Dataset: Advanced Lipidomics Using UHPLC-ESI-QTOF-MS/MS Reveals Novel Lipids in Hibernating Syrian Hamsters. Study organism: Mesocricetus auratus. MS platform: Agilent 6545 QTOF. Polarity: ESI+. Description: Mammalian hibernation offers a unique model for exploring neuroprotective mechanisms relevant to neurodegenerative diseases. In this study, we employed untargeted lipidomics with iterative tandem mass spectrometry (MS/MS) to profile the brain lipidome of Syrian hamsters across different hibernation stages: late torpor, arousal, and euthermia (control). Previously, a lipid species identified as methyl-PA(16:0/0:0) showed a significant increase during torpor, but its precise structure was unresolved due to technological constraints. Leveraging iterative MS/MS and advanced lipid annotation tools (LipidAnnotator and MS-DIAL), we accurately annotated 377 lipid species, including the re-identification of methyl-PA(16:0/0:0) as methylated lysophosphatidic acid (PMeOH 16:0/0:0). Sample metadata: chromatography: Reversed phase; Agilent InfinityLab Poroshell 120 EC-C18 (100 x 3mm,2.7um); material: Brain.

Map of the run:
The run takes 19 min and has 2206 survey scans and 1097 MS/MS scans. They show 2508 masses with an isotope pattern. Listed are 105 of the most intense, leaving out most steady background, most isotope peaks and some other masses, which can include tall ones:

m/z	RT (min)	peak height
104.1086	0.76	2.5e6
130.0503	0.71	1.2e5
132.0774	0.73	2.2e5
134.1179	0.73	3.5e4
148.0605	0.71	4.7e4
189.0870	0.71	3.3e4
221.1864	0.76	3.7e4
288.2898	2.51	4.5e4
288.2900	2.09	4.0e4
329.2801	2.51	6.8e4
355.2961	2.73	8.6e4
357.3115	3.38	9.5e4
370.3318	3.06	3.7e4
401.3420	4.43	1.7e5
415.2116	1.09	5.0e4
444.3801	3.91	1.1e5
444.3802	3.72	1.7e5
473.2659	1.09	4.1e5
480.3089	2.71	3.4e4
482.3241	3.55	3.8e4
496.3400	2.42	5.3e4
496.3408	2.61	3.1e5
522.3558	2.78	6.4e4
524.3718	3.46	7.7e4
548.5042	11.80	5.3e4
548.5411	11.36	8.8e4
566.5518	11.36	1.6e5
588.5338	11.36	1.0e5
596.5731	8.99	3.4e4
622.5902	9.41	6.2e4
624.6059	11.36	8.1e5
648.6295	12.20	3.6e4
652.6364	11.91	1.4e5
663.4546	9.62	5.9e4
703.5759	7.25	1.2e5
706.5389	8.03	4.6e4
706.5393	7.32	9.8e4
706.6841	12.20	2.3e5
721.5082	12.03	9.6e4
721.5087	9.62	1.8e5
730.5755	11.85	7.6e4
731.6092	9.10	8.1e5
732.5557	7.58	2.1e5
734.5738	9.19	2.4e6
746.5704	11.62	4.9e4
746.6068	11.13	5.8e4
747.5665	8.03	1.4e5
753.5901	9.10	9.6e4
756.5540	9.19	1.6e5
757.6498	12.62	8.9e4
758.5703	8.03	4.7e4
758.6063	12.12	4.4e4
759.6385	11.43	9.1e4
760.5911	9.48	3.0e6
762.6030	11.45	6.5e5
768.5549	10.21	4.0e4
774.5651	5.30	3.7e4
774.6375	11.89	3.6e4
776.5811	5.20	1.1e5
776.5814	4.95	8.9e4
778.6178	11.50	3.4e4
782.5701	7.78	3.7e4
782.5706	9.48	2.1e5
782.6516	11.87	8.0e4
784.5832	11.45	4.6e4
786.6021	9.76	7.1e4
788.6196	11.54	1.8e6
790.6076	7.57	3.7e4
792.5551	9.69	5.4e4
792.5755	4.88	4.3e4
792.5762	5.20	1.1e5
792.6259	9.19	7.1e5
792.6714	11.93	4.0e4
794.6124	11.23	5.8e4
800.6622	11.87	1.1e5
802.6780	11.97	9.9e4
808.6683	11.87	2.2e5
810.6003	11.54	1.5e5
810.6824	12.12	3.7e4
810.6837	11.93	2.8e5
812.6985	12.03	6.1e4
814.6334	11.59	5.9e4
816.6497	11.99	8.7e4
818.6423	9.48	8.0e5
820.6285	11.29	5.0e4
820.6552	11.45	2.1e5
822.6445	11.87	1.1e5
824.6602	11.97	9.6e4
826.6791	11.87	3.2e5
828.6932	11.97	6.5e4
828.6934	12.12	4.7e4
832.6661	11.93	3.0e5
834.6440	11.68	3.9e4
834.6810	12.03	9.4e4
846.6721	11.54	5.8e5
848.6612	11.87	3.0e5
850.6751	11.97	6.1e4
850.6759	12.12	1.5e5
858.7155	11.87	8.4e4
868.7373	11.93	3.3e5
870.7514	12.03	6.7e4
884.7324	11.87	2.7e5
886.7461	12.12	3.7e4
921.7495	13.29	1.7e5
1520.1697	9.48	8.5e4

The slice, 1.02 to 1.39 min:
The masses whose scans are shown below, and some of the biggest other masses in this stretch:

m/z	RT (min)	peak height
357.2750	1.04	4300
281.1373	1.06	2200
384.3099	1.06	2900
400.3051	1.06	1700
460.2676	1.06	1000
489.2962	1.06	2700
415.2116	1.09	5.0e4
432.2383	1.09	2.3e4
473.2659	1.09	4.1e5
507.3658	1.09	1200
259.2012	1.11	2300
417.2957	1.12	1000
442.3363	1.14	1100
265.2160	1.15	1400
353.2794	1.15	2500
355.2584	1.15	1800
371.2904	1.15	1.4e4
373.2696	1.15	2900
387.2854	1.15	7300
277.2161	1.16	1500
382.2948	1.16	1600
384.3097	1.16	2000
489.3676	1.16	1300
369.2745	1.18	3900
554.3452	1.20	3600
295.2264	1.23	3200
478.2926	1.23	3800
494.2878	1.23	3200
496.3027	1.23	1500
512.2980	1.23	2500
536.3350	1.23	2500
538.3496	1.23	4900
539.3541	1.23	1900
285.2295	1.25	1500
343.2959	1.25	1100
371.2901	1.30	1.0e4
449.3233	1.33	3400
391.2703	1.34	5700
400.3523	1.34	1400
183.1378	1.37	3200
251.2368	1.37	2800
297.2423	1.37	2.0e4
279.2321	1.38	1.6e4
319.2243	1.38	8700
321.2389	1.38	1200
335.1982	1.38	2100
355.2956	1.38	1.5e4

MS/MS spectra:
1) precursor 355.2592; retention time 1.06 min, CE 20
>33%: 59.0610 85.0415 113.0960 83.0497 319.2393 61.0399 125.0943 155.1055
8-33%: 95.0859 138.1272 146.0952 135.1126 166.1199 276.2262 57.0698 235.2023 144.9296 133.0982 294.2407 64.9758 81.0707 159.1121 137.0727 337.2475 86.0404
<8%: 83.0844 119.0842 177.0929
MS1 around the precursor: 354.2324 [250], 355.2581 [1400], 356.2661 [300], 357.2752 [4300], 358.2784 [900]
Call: Tentative composition C19H35N2O4+. Confidence 0.57.
Peak assignments: 57.0698: C4H9+; 59.0610: C2H7N2+; 81.0707: C6H9+; 83.0497: C5H7O+; 83.0844: C6H11+; 95.0859: C7H11+; 113.0960: C7H13O+; 119.0842: C9H11+; 125.0943: C8H13O+; 133.0982: C5H13N2O2+; 135.1126: C5H15N2O2+; 138.1272: C9H16N+; 146.0952: C10H12N+; 155.1055: C9H15O2+; 159.1121: C7H15N2O2+ (C12H20O2 lost); 235.2023: C11H27N2O3+ (C8H8O lost); 294.2407: C18H32NO2+ (CH3NO2 lost); 319.2393: C19H31N2O2+ (2 H2O lost); 337.2475: C19H33N2O3+ (H2O lost)

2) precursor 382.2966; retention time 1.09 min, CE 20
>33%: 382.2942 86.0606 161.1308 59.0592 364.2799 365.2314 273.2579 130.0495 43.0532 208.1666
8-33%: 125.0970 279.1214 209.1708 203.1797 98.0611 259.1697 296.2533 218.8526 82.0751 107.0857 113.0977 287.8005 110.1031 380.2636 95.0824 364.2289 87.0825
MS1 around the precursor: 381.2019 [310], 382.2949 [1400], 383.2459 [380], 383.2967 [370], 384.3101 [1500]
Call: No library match. No formula scored well. Fragments with one fitting formula: 113.0977 C7H13O+, 86.0606 C4H8NO+, 59.0592 C2H7N2+, 43.0532 C3H7+.

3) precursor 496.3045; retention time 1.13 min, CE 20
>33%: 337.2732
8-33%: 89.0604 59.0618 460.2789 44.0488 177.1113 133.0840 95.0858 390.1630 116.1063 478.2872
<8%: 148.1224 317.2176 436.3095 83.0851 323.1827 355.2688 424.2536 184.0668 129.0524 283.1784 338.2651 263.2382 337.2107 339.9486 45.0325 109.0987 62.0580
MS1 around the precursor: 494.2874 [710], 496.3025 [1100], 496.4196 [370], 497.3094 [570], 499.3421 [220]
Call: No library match. No formula scored well. Mass differences fit 2 H2O to 460.2789. Fragments with one fitting formula: 89.0604 C4H9O2+, 83.0851 C6H11+, 59.0618 C2H7N2+, 44.0488 C2H6N+. Often a marker: 89.0604 (polyethylene glycol unit); isomers are possible.

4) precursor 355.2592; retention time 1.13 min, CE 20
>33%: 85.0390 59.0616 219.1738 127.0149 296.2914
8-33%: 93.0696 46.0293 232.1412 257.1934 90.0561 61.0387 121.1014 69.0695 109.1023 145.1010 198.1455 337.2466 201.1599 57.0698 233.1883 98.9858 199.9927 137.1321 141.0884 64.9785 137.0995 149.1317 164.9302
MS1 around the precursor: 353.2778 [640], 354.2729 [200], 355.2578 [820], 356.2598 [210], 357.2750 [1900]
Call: C19H35N2O4+ fits the precursor's mass; [M+H]+ of C19H34N2O4. Structure not assigned.
Peak assignments: 46.0293: CH4NO+; 57.0698: C4H9+; 59.0616: C2H7N2+; 69.0695: C5H9+; 85.0390: C3H5N2O+; 90.0561: C3H8NO2+; 93.0696: C7H9+; 109.1023: C8H13+; 121.1014: C9H13+; 127.0149: C4H3N2O3+; 137.1321: C10H17+; 145.1010: C11H13+; 149.1317: C11H17+; 201.1599: C10H21N2O2+ (C9H14O2 lost); 219.1738: C15H23O+ (C4H12N2O3 lost); 337.2466: C19H33N2O3+ (H2O lost)

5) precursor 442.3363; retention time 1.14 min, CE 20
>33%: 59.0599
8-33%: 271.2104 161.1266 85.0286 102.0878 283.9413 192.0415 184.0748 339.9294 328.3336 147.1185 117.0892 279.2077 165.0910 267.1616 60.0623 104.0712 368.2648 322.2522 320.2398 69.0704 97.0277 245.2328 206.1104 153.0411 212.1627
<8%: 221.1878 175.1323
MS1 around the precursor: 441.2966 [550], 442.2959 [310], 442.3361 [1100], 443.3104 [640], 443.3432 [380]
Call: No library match. No formula scored well. Fragments with one fitting formula: 104.0712 C4H10NO2+, 69.0704 C5H9+, 59.0599 C2H7N2+.

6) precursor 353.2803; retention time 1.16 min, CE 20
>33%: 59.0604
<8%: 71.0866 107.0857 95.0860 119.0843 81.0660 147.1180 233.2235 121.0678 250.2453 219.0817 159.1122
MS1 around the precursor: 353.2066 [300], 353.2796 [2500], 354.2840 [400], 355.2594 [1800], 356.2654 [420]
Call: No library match. Tentative formulas, best first: C20H37N2O3+, score 0.86. If right, neutral C20H36N2O3, [M+H]+. If C20H37N2O3+: assigned product ions: 107.0857 C8H11+, 71.0866 C5H11+, 59.0604 C2H7N2+.

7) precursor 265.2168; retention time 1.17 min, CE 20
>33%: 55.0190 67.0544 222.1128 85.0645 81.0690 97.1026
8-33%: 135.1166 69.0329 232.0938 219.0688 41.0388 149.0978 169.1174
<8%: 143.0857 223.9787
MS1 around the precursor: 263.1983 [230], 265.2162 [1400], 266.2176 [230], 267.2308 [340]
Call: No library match. No formula scored well. Fragments with one fitting formula: 97.1026 C7H13+, 55.0190 C3H3O+, 41.0388 C3H5+.

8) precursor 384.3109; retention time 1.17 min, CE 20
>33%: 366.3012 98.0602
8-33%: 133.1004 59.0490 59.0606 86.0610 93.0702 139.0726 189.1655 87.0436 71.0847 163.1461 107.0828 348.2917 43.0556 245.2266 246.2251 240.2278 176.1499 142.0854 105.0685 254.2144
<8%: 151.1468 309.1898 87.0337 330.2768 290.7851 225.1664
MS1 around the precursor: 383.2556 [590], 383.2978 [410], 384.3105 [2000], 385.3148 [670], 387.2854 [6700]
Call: Tentative composition C22H42NO4+. Confidence 0.77.
Peak assignments: 43.0556: C3H7+; 59.0490: C3H7O+; 71.0847: C5H11+; 86.0610: C4H8NO+; 87.0436: C4H7O2+; 93.0702: C7H9+; 98.0602: C5H8NO+; 105.0685: C8H9+; 133.1004: C10H13+; 142.0854: C7H12NO2+; 151.1468: C11H19+; 163.1461: C12H19+; 189.1655: C14H21+; 330.2768: C22H36NO+ (3 H2O lost); 348.2917: C22H38NO2+ (2 H2O lost); 366.3012: C22H40NO3+ (H2O lost)

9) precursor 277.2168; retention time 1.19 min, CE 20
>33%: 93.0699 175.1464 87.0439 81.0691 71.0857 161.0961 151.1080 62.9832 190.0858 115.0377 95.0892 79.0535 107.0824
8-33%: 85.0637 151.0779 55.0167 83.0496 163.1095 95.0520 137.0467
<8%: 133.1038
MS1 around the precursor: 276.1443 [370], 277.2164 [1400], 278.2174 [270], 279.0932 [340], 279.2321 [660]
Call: Tentative composition C18H29O2+. Confidence 0.53.
Peak assignments: 55.0167: C3H3O+; 71.0857: C5H11+; 79.0535: C6H7+ (C12H22O2 lost); 81.0691: C6H9+ (C12H20O2 lost); 83.0496: C5H7O+ (C13H22O lost); 85.0637: C5H9O+ (C13H20O lost); 87.0439: C4H7O2+ (C14H22 lost); 93.0699: C7H9+ (C11H20O2 lost); 161.0961: C11H13O+ (C7H16O lost); 175.1464: C13H19+ (C5H10O2 lost)
Chance of each structure for C18H28O2 [M+H]+: Bolandiol, CC12CCC3C4CCC(O)C=C4CCC3C1CCC2O: 39%; 19-Nor-5-androstenediol, CC12CCC3C4CCC(O)CC4=CCC3C1CCC2O: 3%; none of these: 58%

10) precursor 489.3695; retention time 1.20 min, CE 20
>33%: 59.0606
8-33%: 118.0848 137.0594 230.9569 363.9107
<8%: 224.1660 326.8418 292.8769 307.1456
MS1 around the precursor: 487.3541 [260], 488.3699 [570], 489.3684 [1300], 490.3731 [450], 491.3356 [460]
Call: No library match. Tentative formulas, best first: C29H49N2O4+, score 0.19. Fragments with one fitting formula: 118.0848 C5H12NO2+, 59.0606 C2H7N2+.

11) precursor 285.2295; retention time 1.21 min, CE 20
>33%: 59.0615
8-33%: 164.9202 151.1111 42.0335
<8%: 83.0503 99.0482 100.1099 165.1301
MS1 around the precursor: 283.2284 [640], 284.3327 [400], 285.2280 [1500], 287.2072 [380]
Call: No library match. Tentative formulas, best first: C14H29N4O2+, score 0.26. Fragments with one fitting formula: 59.0615 C2H7N2+, 42.0335 C2H4N+.

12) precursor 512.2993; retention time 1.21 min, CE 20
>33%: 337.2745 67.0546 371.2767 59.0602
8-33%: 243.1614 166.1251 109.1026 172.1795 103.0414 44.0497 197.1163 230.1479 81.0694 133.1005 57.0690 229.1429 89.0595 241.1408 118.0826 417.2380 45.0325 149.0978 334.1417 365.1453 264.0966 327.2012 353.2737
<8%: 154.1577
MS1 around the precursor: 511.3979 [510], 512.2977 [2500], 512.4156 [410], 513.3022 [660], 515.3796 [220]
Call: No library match. No formula scored well. Mass differences fit C2H8NO4P to 371.2767. Fragments with one fitting formula: 172.1795 C9H22N3+, 154.1577 C10H20N+, 109.1026 C8H13+, 89.0595 C4H9O2+, 59.0602 C2H7N2+, 57.0690 C4H9+, 45.0325 C2H5O+, 44.0497 C2H6N+.

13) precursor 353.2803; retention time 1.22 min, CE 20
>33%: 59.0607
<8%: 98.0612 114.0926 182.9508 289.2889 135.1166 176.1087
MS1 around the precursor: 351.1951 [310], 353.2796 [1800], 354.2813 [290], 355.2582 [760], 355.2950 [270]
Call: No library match. Tentative formulas, best first: C20H37N2O3+, score 0.87. If right, neutral C20H36N2O3, [M+H]+. Fragments with one fitting formula: 59.0607 C2H7N2+.

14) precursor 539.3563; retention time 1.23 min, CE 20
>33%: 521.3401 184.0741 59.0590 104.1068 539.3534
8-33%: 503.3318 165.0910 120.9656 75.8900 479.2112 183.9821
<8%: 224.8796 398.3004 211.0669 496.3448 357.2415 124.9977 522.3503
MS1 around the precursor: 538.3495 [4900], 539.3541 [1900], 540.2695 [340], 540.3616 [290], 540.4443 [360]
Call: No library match. No formula scored well. Mass differences fit 2 H2O to 503.3318. Fragments with one fitting formula: 104.1068 C5H14NO+, 59.0590 C2H7N2+. Often a marker: 104.1068 (choline); isomers are possible.

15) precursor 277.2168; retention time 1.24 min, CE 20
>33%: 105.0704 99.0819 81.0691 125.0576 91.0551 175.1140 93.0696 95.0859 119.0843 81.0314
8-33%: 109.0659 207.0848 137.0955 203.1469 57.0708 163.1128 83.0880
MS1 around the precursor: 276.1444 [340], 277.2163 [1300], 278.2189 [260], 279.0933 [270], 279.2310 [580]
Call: Tentative composition C18H29O2+. Confidence 0.67. Likely class: Steroids and steroid derivatives.
Peak assignments: 57.0708: C4H9+; 81.0691: C6H9+ (C12H20O2 lost); 91.0551: C7H7+ (C11H22O2 lost); 93.0696: C7H9+ (C11H20O2 lost); 95.0859: C7H11+ (C11H18O2 lost); 99.0819: C6H11O+ (C12H18O lost); 105.0704: C8H9+ (C10H20O2 lost); 109.0659: C7H9O+ (C11H20O lost); 119.0843: C9H11+ (C9H18O2 lost); 137.0955: C9H13O+ (C9H16O lost); 163.1128: C11H15O+ (C7H14O lost)
Chance of each structure for C18H28O2 [M+H]+: Bolandiol, CC12CCC3C4CCC(O)C=C4CCC3C1CCC2O: 39%; 19-Nor-5-androstenediol, CC12CCC3C4CCC(O)CC4=CCC3C1CCC2O: 15%; none of these: 46%

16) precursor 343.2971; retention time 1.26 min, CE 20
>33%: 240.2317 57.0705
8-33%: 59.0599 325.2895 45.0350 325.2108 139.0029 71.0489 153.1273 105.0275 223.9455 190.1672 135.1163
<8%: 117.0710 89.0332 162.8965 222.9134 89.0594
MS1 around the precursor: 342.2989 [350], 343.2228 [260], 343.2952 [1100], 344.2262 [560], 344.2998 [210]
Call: The ion is C19H39N2O3+. Confidence 0.95. Likely class: Carboxylic acids and derivatives.
Peak assignments: 45.0350: C2H5O+; 57.0705: C4H9+; 59.0599: C2H7N2+; 71.0489: C4H7O+; 89.0332: C2H5N2O2+; 105.0275: C2H5N2O3+; 117.0710: C9H9+; 135.1163: C10H15+; 153.1273: C10H17O+ (C9H22N2O2 lost); 240.2317: C15H30NO+ (C4H9NO2 lost)

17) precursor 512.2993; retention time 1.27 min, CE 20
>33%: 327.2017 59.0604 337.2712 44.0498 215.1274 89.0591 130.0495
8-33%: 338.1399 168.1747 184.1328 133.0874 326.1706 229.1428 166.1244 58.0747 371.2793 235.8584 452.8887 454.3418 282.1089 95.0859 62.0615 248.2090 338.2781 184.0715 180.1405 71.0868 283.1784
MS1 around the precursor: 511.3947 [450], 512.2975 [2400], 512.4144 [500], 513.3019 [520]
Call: Tentative composition C23H47NO9P+. The call may need more than this one scan. Confidence 0.72.
Peak assignments: 44.0498: C2H6N+; 62.0615: C2H8NO+; 71.0868: C5H11+; 89.0591: C4H9O2+; 95.0859: C7H11+; 130.0495: C5H8NO3+; 133.0874: C6H13O3+; 168.1747: C11H22N+; 184.0715: C5H15NO4P+; 184.1328: C10H18NO2+; 215.1274: C11H19O4+; 229.1428: C12H21O4+; 282.1089: C10H21NO6P+; 326.1706: C13H29NO6P+ (C10H18O3 lost); 337.2712: C21H37O3+; 338.2781: C17H41NO3P+ (C6H6O6 lost); 371.2793: C21H39O5+ (C2H8NO4P lost)

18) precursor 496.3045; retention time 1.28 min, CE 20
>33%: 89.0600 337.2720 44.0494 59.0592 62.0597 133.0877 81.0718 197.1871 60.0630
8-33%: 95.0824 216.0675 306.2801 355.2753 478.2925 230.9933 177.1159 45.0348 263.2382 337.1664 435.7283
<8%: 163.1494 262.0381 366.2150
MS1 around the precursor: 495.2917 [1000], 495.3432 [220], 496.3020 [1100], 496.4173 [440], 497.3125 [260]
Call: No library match. Tentative formulas, best first: C25H42N3O7+, score 0.09. Mass differences fit H2O to 478.2925. Fragments with one fitting formula: 163.1494 C12H19+, 89.0600 C4H9O2+, 62.0597 C2H8NO+, 59.0592 C2H7N2+, 45.0348 C2H5O+, 44.0494 C2H6N+. Often a marker: 89.0600 (polyethylene glycol unit); isomers are possible.

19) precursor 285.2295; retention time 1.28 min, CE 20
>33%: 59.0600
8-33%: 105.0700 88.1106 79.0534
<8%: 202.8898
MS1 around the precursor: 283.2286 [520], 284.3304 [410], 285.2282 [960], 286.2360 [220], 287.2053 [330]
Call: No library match. Tentative formulas, best first: C14H29N4O2+, score 0.33. Fragments with one fitting formula: 88.1106 C5H14N+, 59.0600 C2H7N2+.

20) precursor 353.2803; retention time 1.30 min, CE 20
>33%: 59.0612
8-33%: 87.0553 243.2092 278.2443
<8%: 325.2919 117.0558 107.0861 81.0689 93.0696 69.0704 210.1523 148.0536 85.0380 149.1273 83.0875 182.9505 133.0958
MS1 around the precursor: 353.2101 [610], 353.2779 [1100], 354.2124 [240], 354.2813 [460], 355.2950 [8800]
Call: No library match. Tentative formulas, best first: C20H37N2O3+, score 0.74. If right, neutral C20H36N2O3, [M+H]+. If C20H37N2O3+: assigned ions: 278.2443 C18H32NO+, 117.0558 C5H9O3+, 107.0861 C8H11+, 93.0696 C7H9+, 87.0553 C3H7N2O+, 81.0689 C6H9+, 69.0704 C5H9+, 59.0612 C2H7N2+.

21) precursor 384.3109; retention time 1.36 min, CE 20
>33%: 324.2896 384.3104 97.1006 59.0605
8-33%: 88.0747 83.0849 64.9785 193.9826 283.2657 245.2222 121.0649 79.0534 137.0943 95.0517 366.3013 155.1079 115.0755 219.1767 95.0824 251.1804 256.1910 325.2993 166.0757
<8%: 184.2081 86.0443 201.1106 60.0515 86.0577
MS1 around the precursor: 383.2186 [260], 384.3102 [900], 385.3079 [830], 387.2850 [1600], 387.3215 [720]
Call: Tentative composition C22H42NO4+. Confidence 0.81.
Peak assignments: 79.0534: C6H7+; 83.0849: C6H11+; 88.0747: C4H10NO+; 97.1006: C7H13+; 115.0755: C6H11O2+; 121.0649: C8H9O+; 137.0943: C9H13O+; 155.1079: C9H15O2+; 201.1106: C10H17O4+ (C12H25N lost); 256.1910: C14H26NO3+ (C8H16O lost); 283.2657: C18H35O2+ (C4H7NO2 lost); 324.2896: C20H38NO2+ (C2H4O2 lost); 366.3013: C22H40NO3+ (H2O lost); 384.3104: C22H42NO4+ precursor

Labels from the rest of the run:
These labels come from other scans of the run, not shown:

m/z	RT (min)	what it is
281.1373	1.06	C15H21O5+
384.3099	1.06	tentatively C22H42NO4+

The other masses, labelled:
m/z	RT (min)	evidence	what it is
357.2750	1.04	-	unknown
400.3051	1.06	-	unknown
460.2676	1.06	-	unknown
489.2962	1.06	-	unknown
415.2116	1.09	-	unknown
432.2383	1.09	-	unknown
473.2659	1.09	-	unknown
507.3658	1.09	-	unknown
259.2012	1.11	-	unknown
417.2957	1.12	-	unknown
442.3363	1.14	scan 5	unknown
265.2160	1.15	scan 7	unknown
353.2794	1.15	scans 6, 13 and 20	unknown
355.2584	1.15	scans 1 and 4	probably C19H34N2O4 [M+H]+
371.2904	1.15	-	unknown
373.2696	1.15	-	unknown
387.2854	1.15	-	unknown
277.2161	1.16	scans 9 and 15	tentatively C18H29O2+
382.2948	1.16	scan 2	unknown
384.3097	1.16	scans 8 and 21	tentatively C22H42NO4+
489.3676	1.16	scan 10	unknown
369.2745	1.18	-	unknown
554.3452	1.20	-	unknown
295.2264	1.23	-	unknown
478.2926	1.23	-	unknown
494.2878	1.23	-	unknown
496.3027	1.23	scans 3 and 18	unknown
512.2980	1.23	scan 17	tentatively C23H47NO9P+
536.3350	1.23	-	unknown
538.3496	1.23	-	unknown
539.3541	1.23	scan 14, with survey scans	probably an isotope peak of 538.3496
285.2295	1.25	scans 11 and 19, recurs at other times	unknown (perhaps background, or a peak's tail)
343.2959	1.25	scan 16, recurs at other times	C19H39N2O3+ (perhaps background, or a peak's tail)
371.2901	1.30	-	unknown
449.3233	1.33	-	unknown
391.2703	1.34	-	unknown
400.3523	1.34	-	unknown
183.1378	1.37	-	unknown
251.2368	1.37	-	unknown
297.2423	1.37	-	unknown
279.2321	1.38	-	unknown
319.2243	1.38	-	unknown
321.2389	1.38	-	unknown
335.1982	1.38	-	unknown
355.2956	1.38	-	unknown